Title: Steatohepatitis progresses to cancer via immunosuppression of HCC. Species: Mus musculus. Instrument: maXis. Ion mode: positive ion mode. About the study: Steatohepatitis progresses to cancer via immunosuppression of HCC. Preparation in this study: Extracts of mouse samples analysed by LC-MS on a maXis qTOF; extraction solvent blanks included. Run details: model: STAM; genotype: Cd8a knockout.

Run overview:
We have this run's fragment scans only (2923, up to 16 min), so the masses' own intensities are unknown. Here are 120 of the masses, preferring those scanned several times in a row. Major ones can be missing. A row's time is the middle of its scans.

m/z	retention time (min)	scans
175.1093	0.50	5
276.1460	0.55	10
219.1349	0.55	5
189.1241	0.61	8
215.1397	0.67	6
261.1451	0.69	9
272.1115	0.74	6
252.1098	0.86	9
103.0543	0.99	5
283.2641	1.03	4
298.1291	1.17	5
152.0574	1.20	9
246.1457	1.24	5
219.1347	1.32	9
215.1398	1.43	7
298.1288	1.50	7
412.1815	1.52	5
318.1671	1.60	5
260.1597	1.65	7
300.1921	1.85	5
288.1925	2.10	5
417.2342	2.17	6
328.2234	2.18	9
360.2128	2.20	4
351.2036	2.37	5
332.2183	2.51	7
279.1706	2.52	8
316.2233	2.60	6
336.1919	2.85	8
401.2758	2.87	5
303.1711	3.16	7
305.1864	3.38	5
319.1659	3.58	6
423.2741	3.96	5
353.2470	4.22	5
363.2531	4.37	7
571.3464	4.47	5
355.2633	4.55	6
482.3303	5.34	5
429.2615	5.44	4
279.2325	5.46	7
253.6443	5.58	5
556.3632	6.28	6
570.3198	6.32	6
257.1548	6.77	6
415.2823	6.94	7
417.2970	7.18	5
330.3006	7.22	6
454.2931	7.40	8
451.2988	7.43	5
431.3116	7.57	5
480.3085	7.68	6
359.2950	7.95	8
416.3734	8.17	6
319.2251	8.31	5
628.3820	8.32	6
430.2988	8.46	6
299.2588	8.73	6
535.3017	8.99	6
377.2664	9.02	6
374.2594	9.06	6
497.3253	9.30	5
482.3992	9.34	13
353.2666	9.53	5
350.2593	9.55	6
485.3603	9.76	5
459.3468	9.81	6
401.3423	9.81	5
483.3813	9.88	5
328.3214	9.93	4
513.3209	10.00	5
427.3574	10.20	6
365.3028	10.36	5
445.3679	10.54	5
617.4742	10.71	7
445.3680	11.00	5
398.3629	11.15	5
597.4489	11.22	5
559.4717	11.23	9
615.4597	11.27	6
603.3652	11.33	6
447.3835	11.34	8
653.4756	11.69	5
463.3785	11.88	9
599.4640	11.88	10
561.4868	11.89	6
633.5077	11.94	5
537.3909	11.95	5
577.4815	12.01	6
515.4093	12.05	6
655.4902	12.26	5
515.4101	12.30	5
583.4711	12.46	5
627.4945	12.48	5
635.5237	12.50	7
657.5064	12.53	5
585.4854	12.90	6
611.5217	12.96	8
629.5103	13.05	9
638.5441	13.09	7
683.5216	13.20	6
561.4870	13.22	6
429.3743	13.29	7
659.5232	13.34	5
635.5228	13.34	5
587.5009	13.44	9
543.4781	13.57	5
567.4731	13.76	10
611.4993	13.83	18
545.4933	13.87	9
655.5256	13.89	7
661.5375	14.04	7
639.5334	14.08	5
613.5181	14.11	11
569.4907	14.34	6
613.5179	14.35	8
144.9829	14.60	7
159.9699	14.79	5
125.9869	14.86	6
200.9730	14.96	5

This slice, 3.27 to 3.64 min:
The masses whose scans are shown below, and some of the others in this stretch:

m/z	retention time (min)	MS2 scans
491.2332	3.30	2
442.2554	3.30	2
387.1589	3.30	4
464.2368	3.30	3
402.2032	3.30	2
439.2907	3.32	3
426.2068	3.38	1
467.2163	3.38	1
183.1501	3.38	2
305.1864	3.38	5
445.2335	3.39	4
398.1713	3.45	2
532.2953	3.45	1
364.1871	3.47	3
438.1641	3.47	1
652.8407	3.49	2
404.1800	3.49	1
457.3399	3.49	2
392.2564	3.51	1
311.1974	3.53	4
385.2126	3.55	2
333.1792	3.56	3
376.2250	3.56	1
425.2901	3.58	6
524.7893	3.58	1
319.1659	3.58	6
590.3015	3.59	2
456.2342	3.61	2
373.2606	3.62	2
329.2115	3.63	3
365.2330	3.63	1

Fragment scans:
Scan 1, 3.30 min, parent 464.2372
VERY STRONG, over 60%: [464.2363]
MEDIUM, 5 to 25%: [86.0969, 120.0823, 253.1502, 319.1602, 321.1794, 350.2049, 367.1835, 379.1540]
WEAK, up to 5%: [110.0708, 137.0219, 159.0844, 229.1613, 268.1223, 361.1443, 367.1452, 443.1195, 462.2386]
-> [M+Na]+ of C21H35N3O7; a weak lead is COC(=O)CCC(=O)NC(CC(C)C)C(=O)NC(C(=O)N1CCCC1C(=O)O)C(C)C or something close to it. (p = 0.51). Class: Carboxylic acids and derivatives. This ion alone may not settle the call.
Annotated peaks:
  464.2363 precursor
  367.1835 C16H28N2NaO6+ (loss of C5H7NO)
  350.2049 C16H29N3NaO4+ (loss of C5H6O3)
  137.0219 C5H3N3O2+•
  110.0708 C5H8N3+
  86.0969 C5H12N+

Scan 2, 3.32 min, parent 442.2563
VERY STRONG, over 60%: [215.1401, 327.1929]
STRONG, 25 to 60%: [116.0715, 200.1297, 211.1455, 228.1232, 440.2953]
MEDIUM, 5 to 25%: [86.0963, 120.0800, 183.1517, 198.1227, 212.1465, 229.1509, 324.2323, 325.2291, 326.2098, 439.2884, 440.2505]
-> Elutes with scan 1, and the two masses fit one molecule, C21H35N3O7, as [M+Na]+ there and [M+H]+ here. From this scan alone: Small ions: 120.0800 C8H10N+, 86.0963 C5H12N+. No formula scored well. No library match.

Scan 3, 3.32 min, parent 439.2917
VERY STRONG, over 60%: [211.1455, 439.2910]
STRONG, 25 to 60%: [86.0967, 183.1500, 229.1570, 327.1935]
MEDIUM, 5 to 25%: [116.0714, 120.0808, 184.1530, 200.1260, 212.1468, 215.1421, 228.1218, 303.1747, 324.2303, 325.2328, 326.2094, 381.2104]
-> C22H39N4O5+; most likely C22H38N4O5 as [M+H]+. No structure assigned. (p = 0.90). Class: Polypeptides.
Annotated peaks:
  439.2910 precursor
  327.1935 C19H25N3O2+•
  229.1570 C14H19N3+•
  228.1218 C9H16N4O3+•
  215.1421 C15H19O+
  183.1500 C10H19N2O+
  120.0808 C8H10N+
  116.0714 C5H10NO2+
  86.0967 C5H12N+

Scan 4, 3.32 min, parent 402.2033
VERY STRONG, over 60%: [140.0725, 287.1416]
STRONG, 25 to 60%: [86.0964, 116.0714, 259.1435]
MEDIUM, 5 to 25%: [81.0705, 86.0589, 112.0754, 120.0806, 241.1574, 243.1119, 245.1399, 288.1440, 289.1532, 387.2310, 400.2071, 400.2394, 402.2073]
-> C21H28N3O5+; most likely C21H27N3O5 as [M+H]+. No structure assigned. A better scan would help confirm this. (p = 0.76).
Candidates for C21H27N3O5 [M+H]+, with the chance of each:
  COc1ccc2c(c1)cc(C(=O)NC(C(=O)N1CCCC1C(=O)O)C(C)C)n2C (16%)
  CC(=O)N1CCCC1C(=O)NC(Cc1ccccc1)C(=O)N1CCCC1C(=O)O (in silico) (6%)
  not listed (78%)
Annotated peaks:
  289.1532 C16H21N2O3+ (loss of C5H7NO2)
  287.1416 C19H17N3+•
  259.1435 C15H19N2O2+ (loss of C6H9NO3)
  245.1399 C15H19NO2+•
  243.1119 C14H15N2O2+ (loss of C7H13NO3)
  241.1574 C15H19N3+•
  120.0806 C8H10N+
  116.0714 C5H10NO2+
  112.0754 C6H10NO+
  86.0964 C5H12N+
  81.0705 C6H9+

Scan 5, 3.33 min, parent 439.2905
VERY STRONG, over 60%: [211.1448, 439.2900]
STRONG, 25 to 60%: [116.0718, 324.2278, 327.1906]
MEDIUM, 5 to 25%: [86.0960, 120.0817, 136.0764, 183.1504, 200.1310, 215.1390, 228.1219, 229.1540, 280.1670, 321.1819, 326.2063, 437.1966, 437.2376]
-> C22H39N4O5+; most likely C22H38N4O5 as [M+H]+. No structure assigned. (p = 0.94). Class: Polypeptides.
Candidates for C22H38N4O5 [M+H]+, with the chance of each:
  CCC(C)C(N)C(=O)N1CCCC1C(=O)NC(CC(C)C)C(=O)N1CCCC1C(=O)O (in silico) (5%)
  CC(C)CC(N)C(=O)N1CCCC1C(=O)NC(CC(C)C)C(=O)N1CCCC1C(=O)O (in silico) (4%)
  CCC(C)C(NC(=O)C1CCCN1C(=O)C(N)CC(C)C)C(=O)N1CCCC1C(=O)O (in silico) (3%)
  not listed (88%)
Annotated peaks:
  439.2900 precursor
  327.1906 C16H27N2O5+ (loss of C6H12N2)
  326.2063 C16H28N3O4+ (loss of C6H11NO)
  324.2278 C17H30N3O3+ (loss of C5H9NO2)
  321.1819 C17H25N2O4+ (loss of C5H14N2O)
  280.1670 C16H24O4+•
  229.1540 C11H21N2O3+
  228.1219 C11H18NO4+
  215.1390 C10H19N2O3+
  211.1448 C11H19N2O2+
  200.1310 C13H16N2+•
  136.0764 C8H10NO+
  86.0960 C5H12N+

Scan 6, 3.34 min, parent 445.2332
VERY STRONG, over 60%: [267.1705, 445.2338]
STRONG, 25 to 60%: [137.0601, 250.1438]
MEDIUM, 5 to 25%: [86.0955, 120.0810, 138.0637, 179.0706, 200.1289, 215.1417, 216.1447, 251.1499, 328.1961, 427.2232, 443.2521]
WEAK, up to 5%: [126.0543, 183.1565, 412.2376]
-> C24H33N2O6+; most likely C24H32N2O6 as [M+H]+. No structure assigned. (p = 0.93).
Candidates for C24H32N2O6 [M+H]+, with the chance of each:
  JBIR-94, COc1cc(CCC(=O)NCCCCNC(=O)CCc2ccc(O)c(OC)c2)ccc1O (44%)
  COc1ccc(CCC(=O)NCCCCNC(=O)CCc2ccc(OC)c(O)c2)cc1O (in silico) (5%)
  not listed (51%)
Annotated peaks:
  445.2338 precursor
  427.2232 C24H31N2O5+ (loss of H2O)
  267.1705 C14H23N2O3+ (loss of C10H10O3)
  250.1438 C14H20NO3+ (loss of C10H13NO3)
  179.0706 C10H11O3+
  137.0601 C8H9O2+
  126.0543 C6H8NO2+
  120.0810 C8H10N+
  86.0955 C5H12N+

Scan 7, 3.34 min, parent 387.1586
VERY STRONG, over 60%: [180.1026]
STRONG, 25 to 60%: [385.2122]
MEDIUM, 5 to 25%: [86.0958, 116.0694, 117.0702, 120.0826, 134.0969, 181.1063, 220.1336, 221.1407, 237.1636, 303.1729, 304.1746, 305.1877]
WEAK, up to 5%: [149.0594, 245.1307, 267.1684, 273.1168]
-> Small ions: 134.0969 C9H12N+, 117.0702 C9H9+, 86.0958 C5H12N+. No formula scored well. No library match.

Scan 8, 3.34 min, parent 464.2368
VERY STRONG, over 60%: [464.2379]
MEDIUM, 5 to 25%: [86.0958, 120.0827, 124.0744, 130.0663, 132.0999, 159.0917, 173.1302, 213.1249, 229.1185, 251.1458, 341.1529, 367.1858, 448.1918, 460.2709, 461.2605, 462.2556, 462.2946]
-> Small ions: 159.0917 C10H11N2+, 86.0958 C5H12N+. No formula scored well. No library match.

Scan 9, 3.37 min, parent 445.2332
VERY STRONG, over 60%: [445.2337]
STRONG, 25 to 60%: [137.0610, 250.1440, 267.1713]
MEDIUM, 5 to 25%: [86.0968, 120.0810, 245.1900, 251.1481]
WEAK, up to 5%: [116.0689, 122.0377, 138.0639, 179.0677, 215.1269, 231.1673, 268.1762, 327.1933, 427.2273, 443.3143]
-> C24H33N2O6+; most likely C24H32N2O6 as [M+H]+. No structure assigned.

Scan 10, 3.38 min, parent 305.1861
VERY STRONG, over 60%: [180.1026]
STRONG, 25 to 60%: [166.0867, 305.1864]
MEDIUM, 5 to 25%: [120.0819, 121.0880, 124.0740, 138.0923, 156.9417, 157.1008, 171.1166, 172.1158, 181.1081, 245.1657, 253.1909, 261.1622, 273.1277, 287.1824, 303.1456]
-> Ion formula probably C17H25N2O3+. (p = 0.62).
Annotated peaks:
  305.1864 precursor
  180.1026 C10H14NO2+ (loss of C7H11NO)
  171.1166 C13H15+ (loss of C4H10N2O3)
  166.0867 C9H12NO2+ (loss of C8H13NO)
  157.1008 C12H13+ (loss of C5H12N2O3)
  121.0880 C8H11N+•

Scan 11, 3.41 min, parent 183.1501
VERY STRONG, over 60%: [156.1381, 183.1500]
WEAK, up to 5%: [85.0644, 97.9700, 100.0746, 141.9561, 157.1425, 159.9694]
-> C10H19N2O+; most likely C10H18N2O as [M+H]+. No structure assigned. A better scan would help confirm this. (p = 0.76).
Annotated peaks:
  183.1500 precursor
  156.1381 C9H18NO+ (loss of HCN)

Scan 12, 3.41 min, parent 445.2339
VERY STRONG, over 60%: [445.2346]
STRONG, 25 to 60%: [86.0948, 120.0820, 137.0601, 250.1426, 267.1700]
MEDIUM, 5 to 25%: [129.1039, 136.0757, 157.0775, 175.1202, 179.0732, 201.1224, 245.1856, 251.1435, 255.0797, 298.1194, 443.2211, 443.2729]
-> Ion formula probably C24H33N2O6+. (p = 0.65).
Candidates for C24H32N2O6 [M+H]+, with the chance of each:
  JBIR-94, COc1cc(CCC(=O)NCCCCNC(=O)CCc2ccc(O)c(OC)c2)ccc1O (38%)
  not listed (62%)
Annotated peaks:
  445.2346 precursor
  298.1194 C18H18O4+•
  267.1700 C14H23N2O3+ (loss of C10H10O3)
  250.1426 C14H20NO3+ (loss of C10H13NO3)
  245.1856 C12H25N2O3+
  201.1224 C9H17N2O3+
  179.0732 C13H9N+•
  137.0601 C8H9O2+
  136.0757 C8H10NO+

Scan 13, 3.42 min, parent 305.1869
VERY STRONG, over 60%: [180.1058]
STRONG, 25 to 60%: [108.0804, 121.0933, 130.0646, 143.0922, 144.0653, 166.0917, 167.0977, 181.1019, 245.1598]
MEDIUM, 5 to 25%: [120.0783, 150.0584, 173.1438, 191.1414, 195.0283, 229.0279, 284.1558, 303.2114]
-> Neutral losses: C5H8O4 to 173.1438. Small ions: 144.0653 C6H10NO3+, 130.0646 C9H8N+, 108.0804 C7H10N+. No formula scored well. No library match.

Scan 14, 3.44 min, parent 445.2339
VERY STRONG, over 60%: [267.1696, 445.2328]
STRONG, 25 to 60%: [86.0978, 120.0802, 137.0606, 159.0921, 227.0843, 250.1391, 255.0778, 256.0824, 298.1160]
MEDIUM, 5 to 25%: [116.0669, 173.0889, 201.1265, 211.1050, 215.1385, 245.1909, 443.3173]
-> Ion formula probably C24H33N2O6+.

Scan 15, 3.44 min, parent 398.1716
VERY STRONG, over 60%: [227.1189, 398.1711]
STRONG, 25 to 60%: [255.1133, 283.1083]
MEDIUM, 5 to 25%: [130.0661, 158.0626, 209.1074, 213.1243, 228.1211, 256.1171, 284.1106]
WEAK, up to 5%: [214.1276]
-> The ion is C21H24N3O5+. A better scan would help confirm this.

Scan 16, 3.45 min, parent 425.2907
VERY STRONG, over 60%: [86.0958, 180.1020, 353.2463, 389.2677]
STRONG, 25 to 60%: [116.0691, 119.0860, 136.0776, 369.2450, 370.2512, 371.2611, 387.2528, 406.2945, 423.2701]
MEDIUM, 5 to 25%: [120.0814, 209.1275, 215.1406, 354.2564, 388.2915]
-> Small ions: 119.0860 C9H11+, 86.0958 C5H12N+. No formula scored well. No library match.

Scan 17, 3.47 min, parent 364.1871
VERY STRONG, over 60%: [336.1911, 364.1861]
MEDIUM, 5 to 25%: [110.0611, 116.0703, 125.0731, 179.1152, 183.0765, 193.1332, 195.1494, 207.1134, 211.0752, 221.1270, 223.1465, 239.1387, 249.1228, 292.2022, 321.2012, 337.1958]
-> Ion formula probably C18H26N3O5+. A better scan would help confirm this. (p = 0.89).
Annotated peaks:
  364.1861 precursor
  336.1911 C17H26N3O4+ (loss of CO)
  292.2022 C16H26N3O2+ (loss of C2O3)
  249.1228 C13H17N2O3+ (loss of C5H9NO2)
  239.1387 C12H19N2O3+ (loss of C6H7NO2)
  207.1134 C11H15N2O2+ (loss of C7H11NO3)
  195.1494 C11H19N2O+ (loss of C7H7NO4)
  193.1332 C11H17N2O+ (loss of C7H9NO4)
  183.0765 C8H11N2O3+ (loss of C10H15NO2)
  116.0703 C5H10NO2+

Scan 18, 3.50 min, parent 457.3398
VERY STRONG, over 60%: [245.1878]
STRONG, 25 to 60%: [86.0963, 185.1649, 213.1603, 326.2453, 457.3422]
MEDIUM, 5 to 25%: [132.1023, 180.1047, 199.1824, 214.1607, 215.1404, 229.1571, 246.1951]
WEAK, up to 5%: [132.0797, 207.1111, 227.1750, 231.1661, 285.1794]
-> C23H45N4O5+; most likely C23H44N4O5 as [M+H]+. No structure assigned. (p = 0.95).
Annotated peaks:
  457.3422 precursor
  285.1794 C14H25N2O4+ (loss of C9H20N2O)
  245.1878 C15H23N3+•
  227.1750 C12H23N2O2+
  213.1603 C11H21N2O2+
  185.1649 C10H21N2O+
  132.1023 C6H14NO2+
  132.0797 C9H10N+
  86.0963 C5H12N+

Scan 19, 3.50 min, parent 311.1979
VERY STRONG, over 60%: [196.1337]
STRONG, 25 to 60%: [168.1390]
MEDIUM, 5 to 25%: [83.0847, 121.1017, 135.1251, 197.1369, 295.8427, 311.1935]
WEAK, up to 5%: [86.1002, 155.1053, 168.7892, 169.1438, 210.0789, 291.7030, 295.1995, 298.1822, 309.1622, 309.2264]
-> C16H27N2O4+; most likely C16H26N2O4 as [M+H]+. No structure assigned. A better scan would help confirm this. (p = 0.74).
Annotated peaks:
  311.1935 precursor
  196.1337 C11H18NO2+ (loss of C5H9NO2)
  168.1390 C10H18NO+ (loss of C6H9NO3)
  121.1017 C9H13+ (loss of C7H14N2O4)
  83.0847 C6H11+

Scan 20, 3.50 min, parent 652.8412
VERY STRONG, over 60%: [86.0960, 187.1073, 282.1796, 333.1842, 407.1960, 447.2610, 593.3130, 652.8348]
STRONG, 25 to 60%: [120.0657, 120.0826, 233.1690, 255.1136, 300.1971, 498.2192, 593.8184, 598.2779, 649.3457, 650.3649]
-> Small ions: 120.0657 C4H10NO3+, 86.0960 C5H12N+. No formula scored well. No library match.

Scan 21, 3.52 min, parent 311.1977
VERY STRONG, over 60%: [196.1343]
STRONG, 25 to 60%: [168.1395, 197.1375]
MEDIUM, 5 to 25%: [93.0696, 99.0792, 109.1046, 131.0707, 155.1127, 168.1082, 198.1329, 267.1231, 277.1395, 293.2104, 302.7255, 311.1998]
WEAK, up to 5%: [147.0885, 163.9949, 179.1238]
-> Ion formula probably C16H27N2O4+. A better scan would help confirm this.

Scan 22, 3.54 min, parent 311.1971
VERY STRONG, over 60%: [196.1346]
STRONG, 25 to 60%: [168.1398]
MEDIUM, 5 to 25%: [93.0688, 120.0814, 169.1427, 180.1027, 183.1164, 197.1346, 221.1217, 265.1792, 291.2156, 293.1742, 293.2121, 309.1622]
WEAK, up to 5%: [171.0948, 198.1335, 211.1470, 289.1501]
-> Ion formula probably C16H27N2O4+. A better scan would help confirm this.

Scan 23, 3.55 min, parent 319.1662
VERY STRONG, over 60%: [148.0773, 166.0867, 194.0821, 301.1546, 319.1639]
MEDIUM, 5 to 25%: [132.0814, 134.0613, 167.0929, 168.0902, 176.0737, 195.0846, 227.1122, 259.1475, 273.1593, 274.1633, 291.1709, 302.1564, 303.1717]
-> The ion is C17H23N2O4+. A better scan would help confirm this.

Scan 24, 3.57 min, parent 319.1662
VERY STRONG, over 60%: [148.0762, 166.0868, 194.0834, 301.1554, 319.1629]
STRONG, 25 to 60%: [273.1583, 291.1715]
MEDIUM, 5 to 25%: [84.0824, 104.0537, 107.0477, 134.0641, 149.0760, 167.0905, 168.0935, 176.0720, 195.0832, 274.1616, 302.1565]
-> Neutral losses: H2O to 301.1554, CO to 291.1715. Ranked ion formulas (unconfirmed): C17H23N2O4+, score 0.50. If right, neutral C17H22N2O4, [M+H]+. Assuming C17H23N2O4+: assigned product ions: 301.1554 C17H21N2O3+, 273.1583 C16H21N2O2+, 166.0868 C9H12NO2+, 148.0762 C9H10NO+. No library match.

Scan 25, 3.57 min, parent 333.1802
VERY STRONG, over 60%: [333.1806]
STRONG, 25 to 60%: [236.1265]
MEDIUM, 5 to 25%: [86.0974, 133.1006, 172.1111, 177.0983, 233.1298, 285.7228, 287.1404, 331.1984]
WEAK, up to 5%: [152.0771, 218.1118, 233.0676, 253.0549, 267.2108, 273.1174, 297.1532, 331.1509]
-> Elutes with scan 19, and together they fit one molecule, C16H26N2O4, as [M+H]+ there and [M+Na]+ here. Going by this scan only: Small ions: 133.1006 C10H13+. No formula scored well. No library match.

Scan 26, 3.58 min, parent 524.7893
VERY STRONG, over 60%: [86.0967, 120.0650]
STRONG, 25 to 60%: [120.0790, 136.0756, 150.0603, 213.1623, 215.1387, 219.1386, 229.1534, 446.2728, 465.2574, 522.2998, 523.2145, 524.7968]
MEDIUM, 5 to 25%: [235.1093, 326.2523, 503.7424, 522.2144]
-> Small ions: 136.0756 C8H10NO+, 120.0650 C4H10NO3+, 86.0967 C5H12N+. No formula scored well. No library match.

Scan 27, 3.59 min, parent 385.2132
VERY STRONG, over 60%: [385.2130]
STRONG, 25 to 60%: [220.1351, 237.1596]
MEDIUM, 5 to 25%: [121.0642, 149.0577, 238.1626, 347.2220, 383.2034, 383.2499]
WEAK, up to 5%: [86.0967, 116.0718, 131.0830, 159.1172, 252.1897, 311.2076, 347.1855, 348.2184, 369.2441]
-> Ion formula probably C22H29N2O4+. A better scan would help confirm this.

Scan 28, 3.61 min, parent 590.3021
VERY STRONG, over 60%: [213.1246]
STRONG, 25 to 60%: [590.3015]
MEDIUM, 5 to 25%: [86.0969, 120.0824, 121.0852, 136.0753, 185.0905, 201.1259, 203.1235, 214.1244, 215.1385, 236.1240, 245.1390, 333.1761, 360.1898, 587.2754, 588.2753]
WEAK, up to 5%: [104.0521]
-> Ion formula probably C29H44N5O6S+. A better scan would help confirm this.

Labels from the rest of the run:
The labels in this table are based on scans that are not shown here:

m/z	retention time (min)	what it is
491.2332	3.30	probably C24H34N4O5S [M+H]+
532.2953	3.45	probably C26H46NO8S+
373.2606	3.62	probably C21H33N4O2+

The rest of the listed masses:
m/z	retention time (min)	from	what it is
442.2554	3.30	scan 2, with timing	probably [M+H]+ of the molecule that gives 464.2368 (C21H35N3O7)
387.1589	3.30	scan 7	unknown
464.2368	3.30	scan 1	tentatively COC(=O)CCC(=O)NC(CC(C)C)C(=O)NC(C(=O)N1CCCC1C(=O)O)C(C)C or an isomer, C21H35N3O7 [M+Na]+
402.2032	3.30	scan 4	probably C21H27N3O5 [M+H]+
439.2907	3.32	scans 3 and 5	probably C22H38N4O5 [M+H]+
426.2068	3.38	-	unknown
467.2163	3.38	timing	probably [M+Na]+ of the molecule that gives 445.2335 (C24H32N2O6)
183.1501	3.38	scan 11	probably C10H18N2O [M+H]+
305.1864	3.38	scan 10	tentatively C17H25N2O3+
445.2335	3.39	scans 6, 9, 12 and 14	probably C24H32N2O6 [M+H]+
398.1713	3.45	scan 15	probably C21H24N3O5+
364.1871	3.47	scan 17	tentatively C18H26N3O5+
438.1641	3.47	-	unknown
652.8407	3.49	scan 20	unknown
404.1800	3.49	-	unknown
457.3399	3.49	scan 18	probably C23H44N4O5 [M+H]+
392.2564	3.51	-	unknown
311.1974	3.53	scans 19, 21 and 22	probably C16H26N2O4 [M+H]+
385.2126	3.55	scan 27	tentatively C22H29N2O4+
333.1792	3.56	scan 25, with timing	probably [M+Na]+ of the molecule that gives 311.1974 (C16H26N2O4)
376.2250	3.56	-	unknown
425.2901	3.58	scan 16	unknown
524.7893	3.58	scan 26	unknown
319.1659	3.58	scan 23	probably C17H23N2O4+
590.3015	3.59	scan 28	tentatively C29H44N5O6S+
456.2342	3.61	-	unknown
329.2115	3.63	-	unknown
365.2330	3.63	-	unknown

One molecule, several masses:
- At 3.30 min, 2 masses probably come from one molecule, tentatively COC(=O)CCC(=O)NC(CC(C)C)C(=O)NC(C(=O)N1CCCC1C(=O)O)C(C)C or an isomer (C21H35N3O7): 464.2368 [M+Na]+ and 442.2554 [M+H]+.
- At 3.39 min, 2 masses probably come from one molecule, C24H32N2O6: 445.2335 [M+H]+ and 467.2163 [M+Na]+.
- At 3.53 min, 2 masses probably come from one molecule, C16H26N2O4: 311.1974 [M+H]+ and 333.1792 [M+Na]+.